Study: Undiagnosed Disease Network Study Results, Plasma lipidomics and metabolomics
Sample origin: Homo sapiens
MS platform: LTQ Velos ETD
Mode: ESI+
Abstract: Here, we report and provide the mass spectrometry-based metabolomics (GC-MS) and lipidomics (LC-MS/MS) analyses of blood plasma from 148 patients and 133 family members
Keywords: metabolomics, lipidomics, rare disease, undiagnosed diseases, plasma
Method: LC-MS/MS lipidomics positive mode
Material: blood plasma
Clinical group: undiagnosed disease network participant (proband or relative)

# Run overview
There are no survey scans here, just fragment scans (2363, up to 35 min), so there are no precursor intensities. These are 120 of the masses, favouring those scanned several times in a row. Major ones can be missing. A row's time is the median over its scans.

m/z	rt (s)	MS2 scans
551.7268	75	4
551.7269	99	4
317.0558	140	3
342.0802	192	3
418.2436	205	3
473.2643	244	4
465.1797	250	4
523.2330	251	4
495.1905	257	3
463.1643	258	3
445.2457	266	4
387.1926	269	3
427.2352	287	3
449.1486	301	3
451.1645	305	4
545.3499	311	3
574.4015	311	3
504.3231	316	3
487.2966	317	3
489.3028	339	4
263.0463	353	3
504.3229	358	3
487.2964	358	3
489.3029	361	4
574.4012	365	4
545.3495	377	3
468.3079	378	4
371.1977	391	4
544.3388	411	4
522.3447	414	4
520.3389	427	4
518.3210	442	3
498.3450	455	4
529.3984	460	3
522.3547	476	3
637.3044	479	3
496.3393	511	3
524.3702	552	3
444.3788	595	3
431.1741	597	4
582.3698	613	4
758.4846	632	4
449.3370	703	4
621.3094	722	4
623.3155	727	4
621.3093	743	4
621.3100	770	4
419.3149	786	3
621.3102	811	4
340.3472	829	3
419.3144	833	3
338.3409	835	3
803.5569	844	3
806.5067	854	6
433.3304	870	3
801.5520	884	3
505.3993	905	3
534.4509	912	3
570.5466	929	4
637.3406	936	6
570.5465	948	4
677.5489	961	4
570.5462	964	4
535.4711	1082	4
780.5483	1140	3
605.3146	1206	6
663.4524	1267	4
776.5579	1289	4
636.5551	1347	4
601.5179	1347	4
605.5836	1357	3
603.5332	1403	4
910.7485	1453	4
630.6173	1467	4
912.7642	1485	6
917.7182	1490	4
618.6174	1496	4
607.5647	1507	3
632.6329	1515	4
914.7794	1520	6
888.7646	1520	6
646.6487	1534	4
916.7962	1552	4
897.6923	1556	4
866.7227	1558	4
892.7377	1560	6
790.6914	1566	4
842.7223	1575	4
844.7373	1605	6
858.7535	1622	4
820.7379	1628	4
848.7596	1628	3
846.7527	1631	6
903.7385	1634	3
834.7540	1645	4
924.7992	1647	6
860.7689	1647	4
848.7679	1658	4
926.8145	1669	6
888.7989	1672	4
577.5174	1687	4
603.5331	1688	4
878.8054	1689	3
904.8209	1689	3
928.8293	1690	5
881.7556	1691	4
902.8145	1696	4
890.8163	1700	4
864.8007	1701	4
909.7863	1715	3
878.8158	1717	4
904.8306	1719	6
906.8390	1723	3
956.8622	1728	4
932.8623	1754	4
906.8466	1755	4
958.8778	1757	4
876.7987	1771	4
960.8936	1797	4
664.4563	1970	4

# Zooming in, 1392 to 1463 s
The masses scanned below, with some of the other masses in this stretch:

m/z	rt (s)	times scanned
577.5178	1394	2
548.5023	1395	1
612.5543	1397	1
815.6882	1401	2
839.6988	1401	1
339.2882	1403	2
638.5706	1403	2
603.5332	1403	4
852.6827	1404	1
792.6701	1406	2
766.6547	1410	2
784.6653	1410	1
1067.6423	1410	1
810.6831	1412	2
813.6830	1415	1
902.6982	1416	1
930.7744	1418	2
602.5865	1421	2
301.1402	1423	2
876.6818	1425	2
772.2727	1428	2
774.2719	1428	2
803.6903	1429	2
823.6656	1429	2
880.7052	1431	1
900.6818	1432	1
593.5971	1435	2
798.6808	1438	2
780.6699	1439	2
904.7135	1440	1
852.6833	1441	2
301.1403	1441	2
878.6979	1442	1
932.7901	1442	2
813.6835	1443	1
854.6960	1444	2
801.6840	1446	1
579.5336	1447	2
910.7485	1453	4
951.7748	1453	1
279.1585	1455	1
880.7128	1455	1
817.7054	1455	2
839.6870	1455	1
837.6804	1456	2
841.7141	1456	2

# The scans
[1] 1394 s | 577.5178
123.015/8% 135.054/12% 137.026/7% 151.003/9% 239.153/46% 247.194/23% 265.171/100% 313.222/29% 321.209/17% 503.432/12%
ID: The ion is C37H69O4+. This scan alone may not settle the call. Much of the strong signal is not assigned to this ion.

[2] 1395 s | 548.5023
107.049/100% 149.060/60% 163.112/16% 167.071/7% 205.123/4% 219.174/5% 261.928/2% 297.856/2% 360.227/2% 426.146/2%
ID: [M+NH4]+ of C35H62O3; probably Irganox 1076, CCCCCCCCCCCCCCCCCCOC(=O)CCc1cc(C(C)(C)C)c(O)c(C(C)(C)C)c1 or a near isomer. Class: Fatty Acyls.

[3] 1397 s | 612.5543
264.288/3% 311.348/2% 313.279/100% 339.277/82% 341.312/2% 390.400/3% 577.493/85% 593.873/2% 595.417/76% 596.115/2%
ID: Ion formula probably C37H74NO5+.

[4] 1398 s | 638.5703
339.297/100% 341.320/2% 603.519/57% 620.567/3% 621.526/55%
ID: The ion is C39H76NO5+. This scan alone may not settle the call. Much of the strong signal is not assigned to this ion.

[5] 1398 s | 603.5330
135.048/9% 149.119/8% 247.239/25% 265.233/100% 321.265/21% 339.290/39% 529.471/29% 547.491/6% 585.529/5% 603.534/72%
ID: The ion is C39H71O4+. This scan alone may not settle the call. Much of the strong signal is not assigned to this ion.

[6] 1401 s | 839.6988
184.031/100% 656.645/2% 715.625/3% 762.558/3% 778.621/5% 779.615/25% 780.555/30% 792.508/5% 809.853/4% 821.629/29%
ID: C49H96N2O6P+; most likely C49H95N2O6P as [M+H]+. No structure assigned. This scan alone may not settle the call.

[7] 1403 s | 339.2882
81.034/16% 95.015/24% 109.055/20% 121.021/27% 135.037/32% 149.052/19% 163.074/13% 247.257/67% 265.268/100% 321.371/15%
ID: The ion is C21H39O3+. This scan alone may not settle the call. Much of the strong signal is not assigned to this ion.

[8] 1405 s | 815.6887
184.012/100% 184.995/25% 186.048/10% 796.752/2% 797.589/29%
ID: Ion formula probably C47H94N2O6P+. What was isolated is the M+2 isotope of that ion.

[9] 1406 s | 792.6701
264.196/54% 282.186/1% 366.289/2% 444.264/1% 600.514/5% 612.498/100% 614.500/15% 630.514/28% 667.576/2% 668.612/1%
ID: The ion is C48H90NO7+. This scan alone may not settle the call.

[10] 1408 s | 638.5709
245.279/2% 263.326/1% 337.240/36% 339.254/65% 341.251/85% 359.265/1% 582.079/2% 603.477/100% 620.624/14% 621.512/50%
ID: Ion formula probably C39H76NO5+. This scan alone may not settle the call. Much of the strong signal is not assigned to this ion.

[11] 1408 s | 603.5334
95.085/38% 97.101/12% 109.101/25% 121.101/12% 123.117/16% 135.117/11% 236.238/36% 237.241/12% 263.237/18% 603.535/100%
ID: C39H71O4+; most likely C39H72O5 as [M+H-H2O]+. No structure assigned. Class: Glycerolipids.

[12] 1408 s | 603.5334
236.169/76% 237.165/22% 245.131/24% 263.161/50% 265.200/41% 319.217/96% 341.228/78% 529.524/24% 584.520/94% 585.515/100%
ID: The ion is C39H71O4+. This scan alone may not settle the call. Much of the strong signal is not assigned to this ion.

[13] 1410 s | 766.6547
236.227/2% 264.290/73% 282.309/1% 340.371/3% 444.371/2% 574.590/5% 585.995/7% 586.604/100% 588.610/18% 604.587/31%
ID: The ion is C46H88NO7+. This scan alone may not settle the call.

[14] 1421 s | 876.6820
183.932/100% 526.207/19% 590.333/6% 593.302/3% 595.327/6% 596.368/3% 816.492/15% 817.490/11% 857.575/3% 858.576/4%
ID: Ion formula probably C52H95NO7P+. This scan alone may not settle the call. Much of the strong signal is not assigned to this ion.

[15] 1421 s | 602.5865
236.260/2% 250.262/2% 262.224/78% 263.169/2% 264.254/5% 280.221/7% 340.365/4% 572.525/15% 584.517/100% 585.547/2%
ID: The ion is C40H76NO2+. This scan alone may not settle the call. Much of the strong signal is not assigned to this ion.

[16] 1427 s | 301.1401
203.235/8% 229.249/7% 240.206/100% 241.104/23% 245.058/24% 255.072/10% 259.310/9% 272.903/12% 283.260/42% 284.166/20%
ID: The ion is C16H22NaO4+. Another ion of the same compound would help confirm this.

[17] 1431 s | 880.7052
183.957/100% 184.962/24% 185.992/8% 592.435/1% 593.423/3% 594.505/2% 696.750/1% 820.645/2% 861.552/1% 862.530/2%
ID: Ion formula probably C52H97NO7P+. What was isolated is the M+2 isotope of that ion.

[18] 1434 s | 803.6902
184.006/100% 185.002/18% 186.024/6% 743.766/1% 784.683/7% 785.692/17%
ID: Ion formula probably C46H94N2O6P+. What was isolated is the M+2 isotope of that ion.

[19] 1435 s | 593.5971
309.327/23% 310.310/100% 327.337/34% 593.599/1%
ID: [M+H]+ of C38H76N2O2; probably CCCCCCCCCCCCCCCCCC(=O)NCCNC(=O)CCCCCCCCCCCCCCCCC or a near isomer. Class: Fatty Acyls.

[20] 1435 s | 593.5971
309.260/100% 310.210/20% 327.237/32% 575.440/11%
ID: The ion is C38H77N2O2+. This scan alone may not settle the call.

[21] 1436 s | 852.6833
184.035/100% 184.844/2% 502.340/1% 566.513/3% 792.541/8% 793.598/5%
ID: Ion formula probably C50H95NO7P+. This scan alone may not settle the call.

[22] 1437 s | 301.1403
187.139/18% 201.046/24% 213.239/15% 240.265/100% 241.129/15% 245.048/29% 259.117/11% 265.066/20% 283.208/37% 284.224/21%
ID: The ion is C16H22NaO4+. Another ion of the same compound would help confirm this.

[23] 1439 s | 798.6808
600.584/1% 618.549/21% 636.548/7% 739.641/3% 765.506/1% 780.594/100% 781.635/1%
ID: The ion is C47H92NO8+. This scan alone may not settle the call. Much of the strong signal is not assigned to this ion.

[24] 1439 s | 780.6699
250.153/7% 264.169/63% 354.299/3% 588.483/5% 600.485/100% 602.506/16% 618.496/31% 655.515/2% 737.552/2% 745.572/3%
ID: The ion is C47H90NO7+. This scan alone may not settle the call.

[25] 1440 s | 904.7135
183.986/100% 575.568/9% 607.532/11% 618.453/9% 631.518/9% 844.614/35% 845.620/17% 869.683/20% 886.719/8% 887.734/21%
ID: Ion formula probably C54H99NO7P+. This scan alone may not settle the call.

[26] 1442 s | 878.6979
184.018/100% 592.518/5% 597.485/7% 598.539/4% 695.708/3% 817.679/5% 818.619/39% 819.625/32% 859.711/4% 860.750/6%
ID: Ion formula probably C52H97NO7P+. This scan alone may not settle the call. Much of the strong signal is not assigned to this ion.

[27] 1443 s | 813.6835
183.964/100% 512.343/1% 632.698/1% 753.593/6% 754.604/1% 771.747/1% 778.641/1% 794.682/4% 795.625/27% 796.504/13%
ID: Ion formula probably C47H94N2O6P+. This scan alone may not settle the call. Much of the strong signal is not assigned to this ion.

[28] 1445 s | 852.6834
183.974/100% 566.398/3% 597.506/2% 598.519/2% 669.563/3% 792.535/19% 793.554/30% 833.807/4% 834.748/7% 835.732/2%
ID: Ion formula probably C50H95NO7P+. This scan alone may not settle the call.

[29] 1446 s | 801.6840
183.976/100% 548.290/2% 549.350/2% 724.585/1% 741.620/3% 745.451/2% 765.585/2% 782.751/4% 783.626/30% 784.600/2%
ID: Ion formula probably C46H94N2O6P+. This scan alone may not settle the call.

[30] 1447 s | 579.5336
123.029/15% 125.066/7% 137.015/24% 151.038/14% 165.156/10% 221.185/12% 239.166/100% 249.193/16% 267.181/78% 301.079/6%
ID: The ion is C37H71O4+. This scan alone may not settle the call.

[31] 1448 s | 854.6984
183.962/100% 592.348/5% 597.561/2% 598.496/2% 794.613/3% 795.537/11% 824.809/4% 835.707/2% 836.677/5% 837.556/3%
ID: Ion formula probably C50H97NO7P+. This scan alone may not settle the call.

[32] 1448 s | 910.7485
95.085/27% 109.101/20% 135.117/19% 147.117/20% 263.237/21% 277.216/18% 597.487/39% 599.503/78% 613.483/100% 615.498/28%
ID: Ion formula probably C57H100NO7+.

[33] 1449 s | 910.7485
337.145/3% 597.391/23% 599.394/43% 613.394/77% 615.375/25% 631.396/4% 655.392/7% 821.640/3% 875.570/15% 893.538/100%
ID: The ion is C57H100NO7+. This scan alone may not settle the call.

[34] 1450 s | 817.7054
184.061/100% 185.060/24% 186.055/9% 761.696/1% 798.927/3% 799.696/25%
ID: Ion formula probably C47H96N2O6P+. What was isolated is the M+2 isotope of that ion.

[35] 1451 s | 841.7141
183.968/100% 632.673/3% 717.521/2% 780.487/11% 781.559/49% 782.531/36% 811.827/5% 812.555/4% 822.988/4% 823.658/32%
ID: Ion formula probably C49H98N2O6P+. This scan alone may not settle the call. Much of the strong signal is not assigned to this ion.

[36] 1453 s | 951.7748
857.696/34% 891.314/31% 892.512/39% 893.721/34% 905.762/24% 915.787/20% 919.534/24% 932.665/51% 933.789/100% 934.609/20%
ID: The ion is C59H103N2O7+. Another ion of the same compound would help confirm this.

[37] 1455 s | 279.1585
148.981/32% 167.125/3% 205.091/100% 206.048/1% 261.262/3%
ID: Ion formula probably C16H23O4+. Much of the strong signal is not assigned to this ion.

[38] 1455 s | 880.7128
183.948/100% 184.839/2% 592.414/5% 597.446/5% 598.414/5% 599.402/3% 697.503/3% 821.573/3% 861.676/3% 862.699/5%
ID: Ion formula probably C52H99NO7P+. This scan alone may not settle the call. Much of the strong signal is not assigned to this ion.

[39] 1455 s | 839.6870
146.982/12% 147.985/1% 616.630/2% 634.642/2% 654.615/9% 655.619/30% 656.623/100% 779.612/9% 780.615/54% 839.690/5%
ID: Ion formula probably C47H95N2NaO6P+. What was isolated is the M+2 isotope of that ion.

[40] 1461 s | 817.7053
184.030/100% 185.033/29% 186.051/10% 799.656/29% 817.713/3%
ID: Ion formula probably C47H96N2O6P+. What was isolated is the M+2 isotope of that ion.

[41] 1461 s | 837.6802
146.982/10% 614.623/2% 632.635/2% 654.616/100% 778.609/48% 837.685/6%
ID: Likely the lipid SM 42:1;O2 (C47H95N2O6P, [M+Na]+).

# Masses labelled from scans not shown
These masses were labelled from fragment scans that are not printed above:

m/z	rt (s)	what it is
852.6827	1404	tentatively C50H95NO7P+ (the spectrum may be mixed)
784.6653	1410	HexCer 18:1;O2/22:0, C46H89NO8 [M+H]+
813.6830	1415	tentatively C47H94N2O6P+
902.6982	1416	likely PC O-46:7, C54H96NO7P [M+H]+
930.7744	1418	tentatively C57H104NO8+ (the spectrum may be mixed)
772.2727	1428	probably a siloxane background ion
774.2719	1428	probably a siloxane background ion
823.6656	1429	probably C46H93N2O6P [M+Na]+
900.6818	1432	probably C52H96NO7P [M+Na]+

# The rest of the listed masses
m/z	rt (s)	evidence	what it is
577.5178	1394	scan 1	probably C37H69O4+ (the spectrum may be mixed)
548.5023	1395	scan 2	likely Irganox 1076 or an isomer, C35H62O3 [M+NH4]+, usually a lab contaminant
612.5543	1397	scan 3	tentatively C37H74NO5+
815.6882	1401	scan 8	perhaps an isotope peak of C47H94N2O6P+
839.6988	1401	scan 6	probably C49H95N2O6P [M+H]+
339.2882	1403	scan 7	probably C21H39O3+ (the spectrum may be mixed)
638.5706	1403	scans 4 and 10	probably C39H76NO5+ (the spectrum may be mixed)
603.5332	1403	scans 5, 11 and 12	probably C39H72O5 [M+H-H2O]+
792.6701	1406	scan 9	probably C48H90NO7+
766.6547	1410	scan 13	probably C46H88NO7+
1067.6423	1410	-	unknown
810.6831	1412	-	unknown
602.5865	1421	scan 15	probably C40H76NO2+ (the spectrum may be mixed)
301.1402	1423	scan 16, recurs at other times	probably C16H22NaO4+ (perhaps background, or a peak's tail)
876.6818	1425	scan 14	tentatively C52H95NO7P+ (the spectrum may be mixed)
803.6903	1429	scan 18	perhaps an isotope peak of C46H94N2O6P+
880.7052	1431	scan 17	perhaps an isotope peak of C52H97NO7P+
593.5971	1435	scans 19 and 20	likely CCCCCCCCCCCCCCCCCC(=O)NCCNC(=O)CCCCCCCCCCCCCCCCC or an isomer, C38H76N2O2 [M+H]+, usually a lab contaminant
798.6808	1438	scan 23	probably C47H92NO8+ (the spectrum may be mixed)
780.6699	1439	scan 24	probably C47H90NO7+
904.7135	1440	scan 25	tentatively C54H99NO7P+
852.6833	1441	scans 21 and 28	tentatively C50H95NO7P+
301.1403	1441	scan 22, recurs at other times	probably C16H22NaO4+ (perhaps background, or a peak's tail)
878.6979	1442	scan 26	tentatively C52H97NO7P+ (the spectrum may be mixed)
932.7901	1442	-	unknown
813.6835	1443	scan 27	tentatively C47H94N2O6P+ (the spectrum may be mixed)
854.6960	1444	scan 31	tentatively C50H97NO7P+
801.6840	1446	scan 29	tentatively C46H94N2O6P+
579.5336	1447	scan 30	probably C37H71O4+
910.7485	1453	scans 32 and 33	tentatively C57H100NO7+
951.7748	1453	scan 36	probably C59H103N2O7+
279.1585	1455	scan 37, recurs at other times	tentatively C16H23O4+ (the spectrum may be mixed) (perhaps background, or a peak's tail)
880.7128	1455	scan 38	tentatively C52H99NO7P+ (the spectrum may be mixed)
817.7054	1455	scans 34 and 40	perhaps an isotope peak of C47H96N2O6P+
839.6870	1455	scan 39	perhaps an isotope peak of C47H95N2NaO6P+
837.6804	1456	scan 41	likely SM 42:1;O2, C47H95N2O6P [M+Na]+
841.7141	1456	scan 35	tentatively C49H98N2O6P+ (the spectrum may be mixed)